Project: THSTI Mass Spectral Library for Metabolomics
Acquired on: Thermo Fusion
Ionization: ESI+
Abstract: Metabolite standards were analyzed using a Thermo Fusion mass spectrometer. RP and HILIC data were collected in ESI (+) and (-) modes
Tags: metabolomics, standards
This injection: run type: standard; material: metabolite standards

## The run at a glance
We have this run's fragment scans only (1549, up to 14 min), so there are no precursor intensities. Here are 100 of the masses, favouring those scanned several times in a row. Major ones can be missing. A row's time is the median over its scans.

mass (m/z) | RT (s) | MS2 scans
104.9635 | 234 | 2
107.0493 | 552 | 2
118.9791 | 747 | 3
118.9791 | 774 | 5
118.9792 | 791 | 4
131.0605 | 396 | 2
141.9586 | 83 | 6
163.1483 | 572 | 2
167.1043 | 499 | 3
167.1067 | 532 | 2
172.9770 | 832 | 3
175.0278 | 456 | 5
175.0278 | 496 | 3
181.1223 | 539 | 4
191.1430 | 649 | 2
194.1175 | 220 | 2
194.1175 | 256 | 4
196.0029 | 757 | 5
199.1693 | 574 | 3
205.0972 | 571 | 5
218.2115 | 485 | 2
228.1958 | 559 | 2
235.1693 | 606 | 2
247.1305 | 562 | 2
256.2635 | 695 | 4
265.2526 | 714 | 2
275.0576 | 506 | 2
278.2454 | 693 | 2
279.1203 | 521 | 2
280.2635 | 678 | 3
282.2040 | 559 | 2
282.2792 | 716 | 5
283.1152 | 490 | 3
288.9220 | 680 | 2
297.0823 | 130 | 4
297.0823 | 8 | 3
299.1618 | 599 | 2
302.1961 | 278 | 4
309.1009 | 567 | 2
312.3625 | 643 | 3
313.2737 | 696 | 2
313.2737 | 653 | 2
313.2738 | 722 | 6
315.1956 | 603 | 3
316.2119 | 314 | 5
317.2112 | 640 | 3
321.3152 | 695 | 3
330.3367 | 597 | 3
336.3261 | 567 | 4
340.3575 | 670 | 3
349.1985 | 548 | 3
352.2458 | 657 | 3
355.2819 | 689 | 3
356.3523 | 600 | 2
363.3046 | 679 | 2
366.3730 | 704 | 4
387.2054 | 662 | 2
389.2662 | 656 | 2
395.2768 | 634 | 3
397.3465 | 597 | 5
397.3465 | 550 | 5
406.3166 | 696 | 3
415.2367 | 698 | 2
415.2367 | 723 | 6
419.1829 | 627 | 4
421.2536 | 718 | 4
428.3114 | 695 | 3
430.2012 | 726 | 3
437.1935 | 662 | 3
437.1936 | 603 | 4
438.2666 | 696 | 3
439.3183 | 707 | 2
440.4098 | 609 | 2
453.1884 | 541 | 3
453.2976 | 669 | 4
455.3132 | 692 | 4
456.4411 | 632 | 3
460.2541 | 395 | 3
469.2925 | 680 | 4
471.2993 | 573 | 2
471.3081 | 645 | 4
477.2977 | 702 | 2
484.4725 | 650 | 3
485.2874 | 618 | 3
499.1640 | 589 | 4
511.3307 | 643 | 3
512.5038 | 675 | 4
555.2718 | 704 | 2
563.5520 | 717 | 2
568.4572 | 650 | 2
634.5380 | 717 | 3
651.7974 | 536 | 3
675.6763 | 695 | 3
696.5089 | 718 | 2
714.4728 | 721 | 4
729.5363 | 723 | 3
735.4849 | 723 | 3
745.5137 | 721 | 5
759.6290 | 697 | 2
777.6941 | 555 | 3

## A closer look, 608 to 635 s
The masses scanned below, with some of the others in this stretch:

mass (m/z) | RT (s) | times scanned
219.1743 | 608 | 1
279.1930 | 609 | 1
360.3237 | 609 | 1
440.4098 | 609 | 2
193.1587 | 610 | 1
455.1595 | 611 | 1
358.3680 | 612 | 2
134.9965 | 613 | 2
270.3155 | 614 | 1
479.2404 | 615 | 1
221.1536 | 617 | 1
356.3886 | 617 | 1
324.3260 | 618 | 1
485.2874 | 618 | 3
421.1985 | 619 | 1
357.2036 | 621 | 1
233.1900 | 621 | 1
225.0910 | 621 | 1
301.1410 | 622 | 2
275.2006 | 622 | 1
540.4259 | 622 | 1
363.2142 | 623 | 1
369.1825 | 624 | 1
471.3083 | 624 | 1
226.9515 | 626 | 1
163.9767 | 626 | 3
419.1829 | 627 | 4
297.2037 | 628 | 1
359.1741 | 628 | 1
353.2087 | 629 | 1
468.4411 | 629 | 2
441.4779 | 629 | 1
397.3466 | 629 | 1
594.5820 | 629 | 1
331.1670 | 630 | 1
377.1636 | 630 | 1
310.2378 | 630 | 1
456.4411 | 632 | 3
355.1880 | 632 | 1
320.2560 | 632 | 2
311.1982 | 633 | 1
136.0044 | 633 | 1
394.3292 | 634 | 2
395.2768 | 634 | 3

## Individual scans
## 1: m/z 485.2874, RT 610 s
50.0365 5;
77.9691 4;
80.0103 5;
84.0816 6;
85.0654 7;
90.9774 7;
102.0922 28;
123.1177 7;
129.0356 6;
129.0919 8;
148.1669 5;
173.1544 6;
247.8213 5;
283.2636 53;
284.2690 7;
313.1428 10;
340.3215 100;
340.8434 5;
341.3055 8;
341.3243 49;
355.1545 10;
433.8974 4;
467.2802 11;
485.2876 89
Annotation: Fragments with one fitting formula: 173.1544 C10H21O2+, 85.0654 C5H9O+. No formula scored well. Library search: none.

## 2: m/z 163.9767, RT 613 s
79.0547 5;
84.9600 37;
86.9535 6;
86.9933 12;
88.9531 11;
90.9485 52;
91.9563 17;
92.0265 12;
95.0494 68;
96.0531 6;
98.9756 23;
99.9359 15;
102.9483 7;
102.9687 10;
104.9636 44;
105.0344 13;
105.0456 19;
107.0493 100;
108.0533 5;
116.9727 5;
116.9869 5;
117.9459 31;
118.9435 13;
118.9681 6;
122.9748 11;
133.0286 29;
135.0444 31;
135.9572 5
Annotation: Likely inorganic or metal-containing ion. Confidence 0.80.

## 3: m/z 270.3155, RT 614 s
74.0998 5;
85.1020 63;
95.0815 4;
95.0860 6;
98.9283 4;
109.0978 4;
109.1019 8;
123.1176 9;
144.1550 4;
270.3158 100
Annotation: Ion formula C18H40N+; adduct and structure open. Confidence 1.00. Class: Organonitrogen compounds.
Assigned peaks: 85.1020 C6H13+; 270.3158 C18H40N+ precursor

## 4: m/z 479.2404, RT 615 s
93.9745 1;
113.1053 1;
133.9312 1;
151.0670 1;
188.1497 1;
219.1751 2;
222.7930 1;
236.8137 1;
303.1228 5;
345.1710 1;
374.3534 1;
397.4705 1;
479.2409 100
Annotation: Ion formula probably C27H36NaO6+. A better scan would help confirm this. Confidence 0.75.
Assigned peaks: 219.1751 C15H23O+; 303.1228 C17H19O5+; 345.1710 C20H25O5+; 479.2409 C27H36NaO6+ precursor

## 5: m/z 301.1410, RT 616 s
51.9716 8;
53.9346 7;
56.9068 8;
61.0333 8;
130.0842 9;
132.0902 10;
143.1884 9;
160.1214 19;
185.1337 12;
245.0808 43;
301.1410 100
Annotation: Ion formula probably C16H22NaO4+. A better scan would help confirm this.

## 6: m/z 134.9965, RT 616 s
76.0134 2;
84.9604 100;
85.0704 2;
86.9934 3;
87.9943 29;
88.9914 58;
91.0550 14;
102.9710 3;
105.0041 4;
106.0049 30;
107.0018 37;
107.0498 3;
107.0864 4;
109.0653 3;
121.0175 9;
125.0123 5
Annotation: Probably not a sample metabolite as such: calcium adduct ion, CaC2H7O4+. Confidence 0.92.

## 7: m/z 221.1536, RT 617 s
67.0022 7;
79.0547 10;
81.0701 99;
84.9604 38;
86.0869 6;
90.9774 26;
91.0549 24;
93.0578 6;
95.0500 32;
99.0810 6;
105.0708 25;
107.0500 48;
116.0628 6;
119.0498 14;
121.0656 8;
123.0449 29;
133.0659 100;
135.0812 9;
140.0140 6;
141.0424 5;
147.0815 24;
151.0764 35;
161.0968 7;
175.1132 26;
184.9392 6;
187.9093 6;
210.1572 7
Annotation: Likely formula C14H20O2 ([M+H]+, ion C14H21O2+). Confidence 0.92.
Chance of each structure for C14H20O2 [M+H]+: 1-(2-ethoxyphenyl)-4-methylpentan-1-one, CCOc1ccccc1C(=O)CCC(C)C (0.08); 1-(4-ethoxyphenyl)-4-methylpentan-1-one, CCOc1ccc(C(=O)CCC(C)C)cc1 (0.08); none of these (0.84)
Assigned peaks: 79.0547 C6H7+; 81.0701 C6H9+; 91.0549 C7H7+; 95.0500 C6H7O+; 99.0810 C6H11O+; 105.0708 C8H9+; 107.0500 C7H7O+; 119.0498 C8H7O+; 121.0656 C8H9O+; 123.0449 C7H7O2+ (loss of C7H14); 133.0659 C9H9O+ (loss of C5H12O); 135.0812 C9H11O+ (loss of C5H10O); 147.0815 C10H11O+ (loss of C4H10O); 151.0764 C9H11O2+ (loss of C5H10); 161.0968 C11H13O+ (loss of C3H8O)

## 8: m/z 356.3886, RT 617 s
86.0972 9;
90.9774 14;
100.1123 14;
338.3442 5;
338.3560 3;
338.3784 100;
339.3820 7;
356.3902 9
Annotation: Likely formula C23H49NO ([M+H]+, ion C23H50NO+). Confidence 0.98.
Assigned peaks: 86.0972 C5H12N+; 100.1123 C6H14N+; 338.3784 C23H48N+ (loss of H2O); 356.3902 C23H50NO+ precursor

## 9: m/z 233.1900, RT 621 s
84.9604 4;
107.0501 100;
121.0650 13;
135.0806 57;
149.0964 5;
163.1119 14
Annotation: Ion formula C16H25O+; adduct and structure open. Confidence 1.00.
Assigned peaks: 107.0501 C7H7O+; 121.0650 C8H9O+; 135.0806 C9H11O+ (loss of C7H14); 149.0964 C10H13O+ (loss of C6H12); 163.1119 C11H15O+ (loss of C5H10)

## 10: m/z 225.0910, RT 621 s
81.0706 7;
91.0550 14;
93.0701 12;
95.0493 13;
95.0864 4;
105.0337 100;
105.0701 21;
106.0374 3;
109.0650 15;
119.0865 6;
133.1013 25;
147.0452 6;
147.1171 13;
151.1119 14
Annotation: Likely Dibenzoylmethane, O=C(CC(=O)c1ccccc1)c1ccccc1 (C15H12O2, [M+H]+). Confidence 0.87. Class: Linear 1,3-diarylpropanoids.
Chance of each structure for C15H12O2 [M+H]+: Dibenzoylmethane, O=C(CC(=O)c1ccccc1)c1ccccc1 (0.87); none of these (0.13)
Assigned peaks: 91.0550 C7H7+; 93.0701 C7H9+; 95.0493 C6H7O+; 105.0337 C7H5O+ benzoyl; 105.0701 C8H9+; 109.0650 C7H9O+; 147.0452 C9H7O2+ (*C(=O)CC(=O)c1ccccc1)

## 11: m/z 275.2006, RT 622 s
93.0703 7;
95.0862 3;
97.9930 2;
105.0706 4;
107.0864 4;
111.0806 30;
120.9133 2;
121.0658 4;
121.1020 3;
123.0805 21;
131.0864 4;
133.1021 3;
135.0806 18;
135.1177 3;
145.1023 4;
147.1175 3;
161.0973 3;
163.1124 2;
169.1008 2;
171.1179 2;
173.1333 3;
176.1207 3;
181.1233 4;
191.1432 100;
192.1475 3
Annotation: Likely formula C18H26O2 ([M+H]+, ion C18H27O2+). Confidence 0.72.
Chance of each structure for C18H26O2 [M+H]+: CC(=O)C=CC=C(C)C=CC12OC1(C)CCCC2(C)C (0.24); CC(=O)CCC=C(C)C=CC1C(C)=CC(=O)CC1(C)C (0.03); CC(=O)C=CCC(C)C=CC1=C(C)C(=O)CCC1(C)C (in silico) (0.03); none of these (0.70)
Assigned peaks: 93.0703 C7H9+; 107.0864 C8H11+; 111.0806 C7H11O+; 121.0658 C8H9O+; 123.0805 C8H11O+; 131.0864 C10H11+; 135.0806 C9H11O+; 191.1432 C13H19O+ (loss of C5H8O)

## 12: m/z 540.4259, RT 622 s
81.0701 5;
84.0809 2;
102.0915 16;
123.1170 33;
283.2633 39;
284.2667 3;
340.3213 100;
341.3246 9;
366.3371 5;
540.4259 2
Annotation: Ion formula C31H58NO6+; adduct and structure open. Confidence 0.96. Class: Fatty Acyls.
Assigned peaks: 81.0701 C6H9+; 102.0915 C5H12NO+; 123.1170 C9H15+; 283.2633 C18H35O2+; 340.3213 C21H42NO2+; 366.3371 C23H44NO2+; 540.4259 C31H58NO6+ precursor

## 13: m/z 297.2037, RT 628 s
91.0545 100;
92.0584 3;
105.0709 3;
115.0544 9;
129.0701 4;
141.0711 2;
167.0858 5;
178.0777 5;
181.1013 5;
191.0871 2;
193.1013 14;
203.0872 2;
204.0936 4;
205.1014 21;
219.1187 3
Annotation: Fragments with one fitting formula: 91.0545 C7H7+. Possible markers: 91.0545 (benzyl or tropylium). No formula scored well. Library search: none.

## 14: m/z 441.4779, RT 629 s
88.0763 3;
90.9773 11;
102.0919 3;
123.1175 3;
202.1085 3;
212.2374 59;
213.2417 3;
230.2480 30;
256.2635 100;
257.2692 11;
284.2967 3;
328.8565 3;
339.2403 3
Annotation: Likely formula C28H60N2O ([M+H]+, ion C28H61N2O+). Confidence 0.81.
Chance of each structure for C28H60N2O [M+H]+: CCCCCCCCCCCCNCCN(CCO)CCCCCCCCCCCC (in silico) (0.12); none of these (0.88)
Assigned peaks: 212.2374 C14H30N+; 230.2480 C14H32NO+; 256.2635 C16H34NO+

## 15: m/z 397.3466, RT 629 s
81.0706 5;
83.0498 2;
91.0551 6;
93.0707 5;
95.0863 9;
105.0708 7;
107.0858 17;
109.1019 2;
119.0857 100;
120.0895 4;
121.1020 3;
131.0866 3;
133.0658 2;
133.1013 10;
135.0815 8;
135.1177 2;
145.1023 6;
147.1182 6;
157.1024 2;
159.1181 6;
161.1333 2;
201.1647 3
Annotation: Ion formula C28H45O+; adduct and structure open. Confidence 1.00.
Assigned peaks: 81.0706 C6H9+; 91.0551 C7H7+; 93.0707 C7H9+; 95.0863 C7H11+; 105.0708 C8H9+; 107.0858 C8H11+; 119.0857 C9H11+; 133.1013 C10H13+; 135.0815 C9H11O+; 145.1023 C11H13+; 159.1181 C12H15+

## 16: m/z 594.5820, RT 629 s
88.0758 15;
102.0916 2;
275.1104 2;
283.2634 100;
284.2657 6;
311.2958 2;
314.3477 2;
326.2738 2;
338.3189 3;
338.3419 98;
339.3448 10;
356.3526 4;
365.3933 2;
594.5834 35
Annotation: Ion formula C38H76NO3+; adduct and structure open. Confidence 0.98.
Assigned peaks: 88.0758 C4H10NO+; 283.2634 C18H35O2+; 338.3419 C22H44NO+; 356.3526 C22H46NO2+; 594.5834 C38H76NO3+ precursor

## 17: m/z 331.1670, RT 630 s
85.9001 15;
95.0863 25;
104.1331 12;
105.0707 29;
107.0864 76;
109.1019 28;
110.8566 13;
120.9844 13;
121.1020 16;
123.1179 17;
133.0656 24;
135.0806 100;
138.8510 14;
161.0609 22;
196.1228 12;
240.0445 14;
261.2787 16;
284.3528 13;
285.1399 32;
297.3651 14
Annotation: Ion formula C18H28KO3+; adduct and structure open. This ion alone may not settle the call. Confidence 0.97.
Assigned peaks: 95.0863 C7H11+; 105.0707 C8H9+; 107.0864 C8H11+; 109.1019 C8H13+; 121.1020 C9H13+; 123.1179 C9H15+; 133.0656 C9H9O+; 135.0806 C9H11O+; 161.0609 C10H9O2+

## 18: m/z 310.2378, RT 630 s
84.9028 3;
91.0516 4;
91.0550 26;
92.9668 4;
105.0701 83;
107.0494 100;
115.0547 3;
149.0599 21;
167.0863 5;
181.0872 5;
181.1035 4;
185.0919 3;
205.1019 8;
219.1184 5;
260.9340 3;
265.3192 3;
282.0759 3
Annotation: Ion formula C18H32NO3+; adduct and structure open. Confidence 0.99.
Assigned peaks: 91.0550 C7H7+; 105.0701 C8H9+; 107.0494 C7H7O+; 149.0599 C9H9O2+; 167.0863 C13H11+; 181.0872 C10H13O3+

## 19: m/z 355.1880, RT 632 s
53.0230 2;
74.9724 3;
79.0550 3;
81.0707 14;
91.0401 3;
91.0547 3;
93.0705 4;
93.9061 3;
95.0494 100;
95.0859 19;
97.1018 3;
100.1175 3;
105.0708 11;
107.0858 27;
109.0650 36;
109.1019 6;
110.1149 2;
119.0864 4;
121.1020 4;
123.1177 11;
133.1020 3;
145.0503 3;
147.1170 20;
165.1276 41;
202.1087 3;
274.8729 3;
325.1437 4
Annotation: Likely formula C20H28O4 ([M+Na]+, ion C20H28NaO4+). Confidence 0.71.
Assigned peaks: 81.0707 C6H9+; 95.0494 C6H7O+; 95.0859 C7H11+; 105.0708 C8H9+; 107.0858 C8H11+; 109.0650 C7H9O+; 109.1019 C8H13+; 121.1020 C9H13+; 123.1177 C9H15+; 147.1170 C11H15+; 165.1276 C11H17O+

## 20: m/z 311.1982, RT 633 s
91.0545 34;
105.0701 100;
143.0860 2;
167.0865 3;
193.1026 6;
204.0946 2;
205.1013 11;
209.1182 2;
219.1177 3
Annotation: Fragments with one fitting formula: 105.0701 C8H9+, 91.0545 C7H7+. Possible markers: 91.0545 (benzyl or tropylium). Formula candidates: C14H32O5P+, score 0.34. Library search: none.

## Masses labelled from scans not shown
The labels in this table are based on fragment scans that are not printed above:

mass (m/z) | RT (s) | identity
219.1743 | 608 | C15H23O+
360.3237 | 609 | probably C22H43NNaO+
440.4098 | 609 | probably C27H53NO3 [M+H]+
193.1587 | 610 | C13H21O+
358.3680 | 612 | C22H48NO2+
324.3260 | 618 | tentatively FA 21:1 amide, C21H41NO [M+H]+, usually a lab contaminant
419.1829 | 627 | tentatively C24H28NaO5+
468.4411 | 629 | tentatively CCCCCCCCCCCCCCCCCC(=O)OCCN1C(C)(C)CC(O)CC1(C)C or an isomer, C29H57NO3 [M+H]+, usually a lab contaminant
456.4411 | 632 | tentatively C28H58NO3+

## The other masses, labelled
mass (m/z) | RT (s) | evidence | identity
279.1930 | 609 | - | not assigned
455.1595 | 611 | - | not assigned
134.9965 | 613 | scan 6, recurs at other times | probably a calcium adduct ion (perhaps background, or a peak's tail)
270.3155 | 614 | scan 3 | C18H40N+
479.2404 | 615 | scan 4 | tentatively C27H36NaO6+
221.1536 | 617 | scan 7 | probably C14H20O2 [M+H]+
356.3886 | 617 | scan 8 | probably C23H49NO [M+H]+
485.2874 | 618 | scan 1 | not assigned
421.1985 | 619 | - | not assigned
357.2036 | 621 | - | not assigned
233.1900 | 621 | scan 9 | C16H25O+
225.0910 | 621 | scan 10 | likely Dibenzoylmethane, C15H12O2 [M+H]+
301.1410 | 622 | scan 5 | tentatively C16H22NaO4+
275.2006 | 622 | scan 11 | probably C18H26O2 [M+H]+
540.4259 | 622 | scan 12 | C31H58NO6+
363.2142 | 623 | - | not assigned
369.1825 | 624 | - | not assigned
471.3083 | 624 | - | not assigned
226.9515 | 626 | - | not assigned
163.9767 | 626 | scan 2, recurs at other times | probably an inorganic or metal-containing ion (perhaps background, or a peak's tail)
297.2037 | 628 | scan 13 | not assigned
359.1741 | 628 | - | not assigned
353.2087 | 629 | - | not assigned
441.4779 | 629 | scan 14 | probably C28H60N2O [M+H]+
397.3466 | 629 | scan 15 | C28H45O+
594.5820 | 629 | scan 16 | C38H76NO3+
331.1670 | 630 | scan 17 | probably C18H28KO3+
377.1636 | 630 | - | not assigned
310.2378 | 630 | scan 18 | C18H32NO3+
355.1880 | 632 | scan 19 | probably C20H28O4 [M+Na]+
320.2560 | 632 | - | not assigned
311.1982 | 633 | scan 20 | not assigned
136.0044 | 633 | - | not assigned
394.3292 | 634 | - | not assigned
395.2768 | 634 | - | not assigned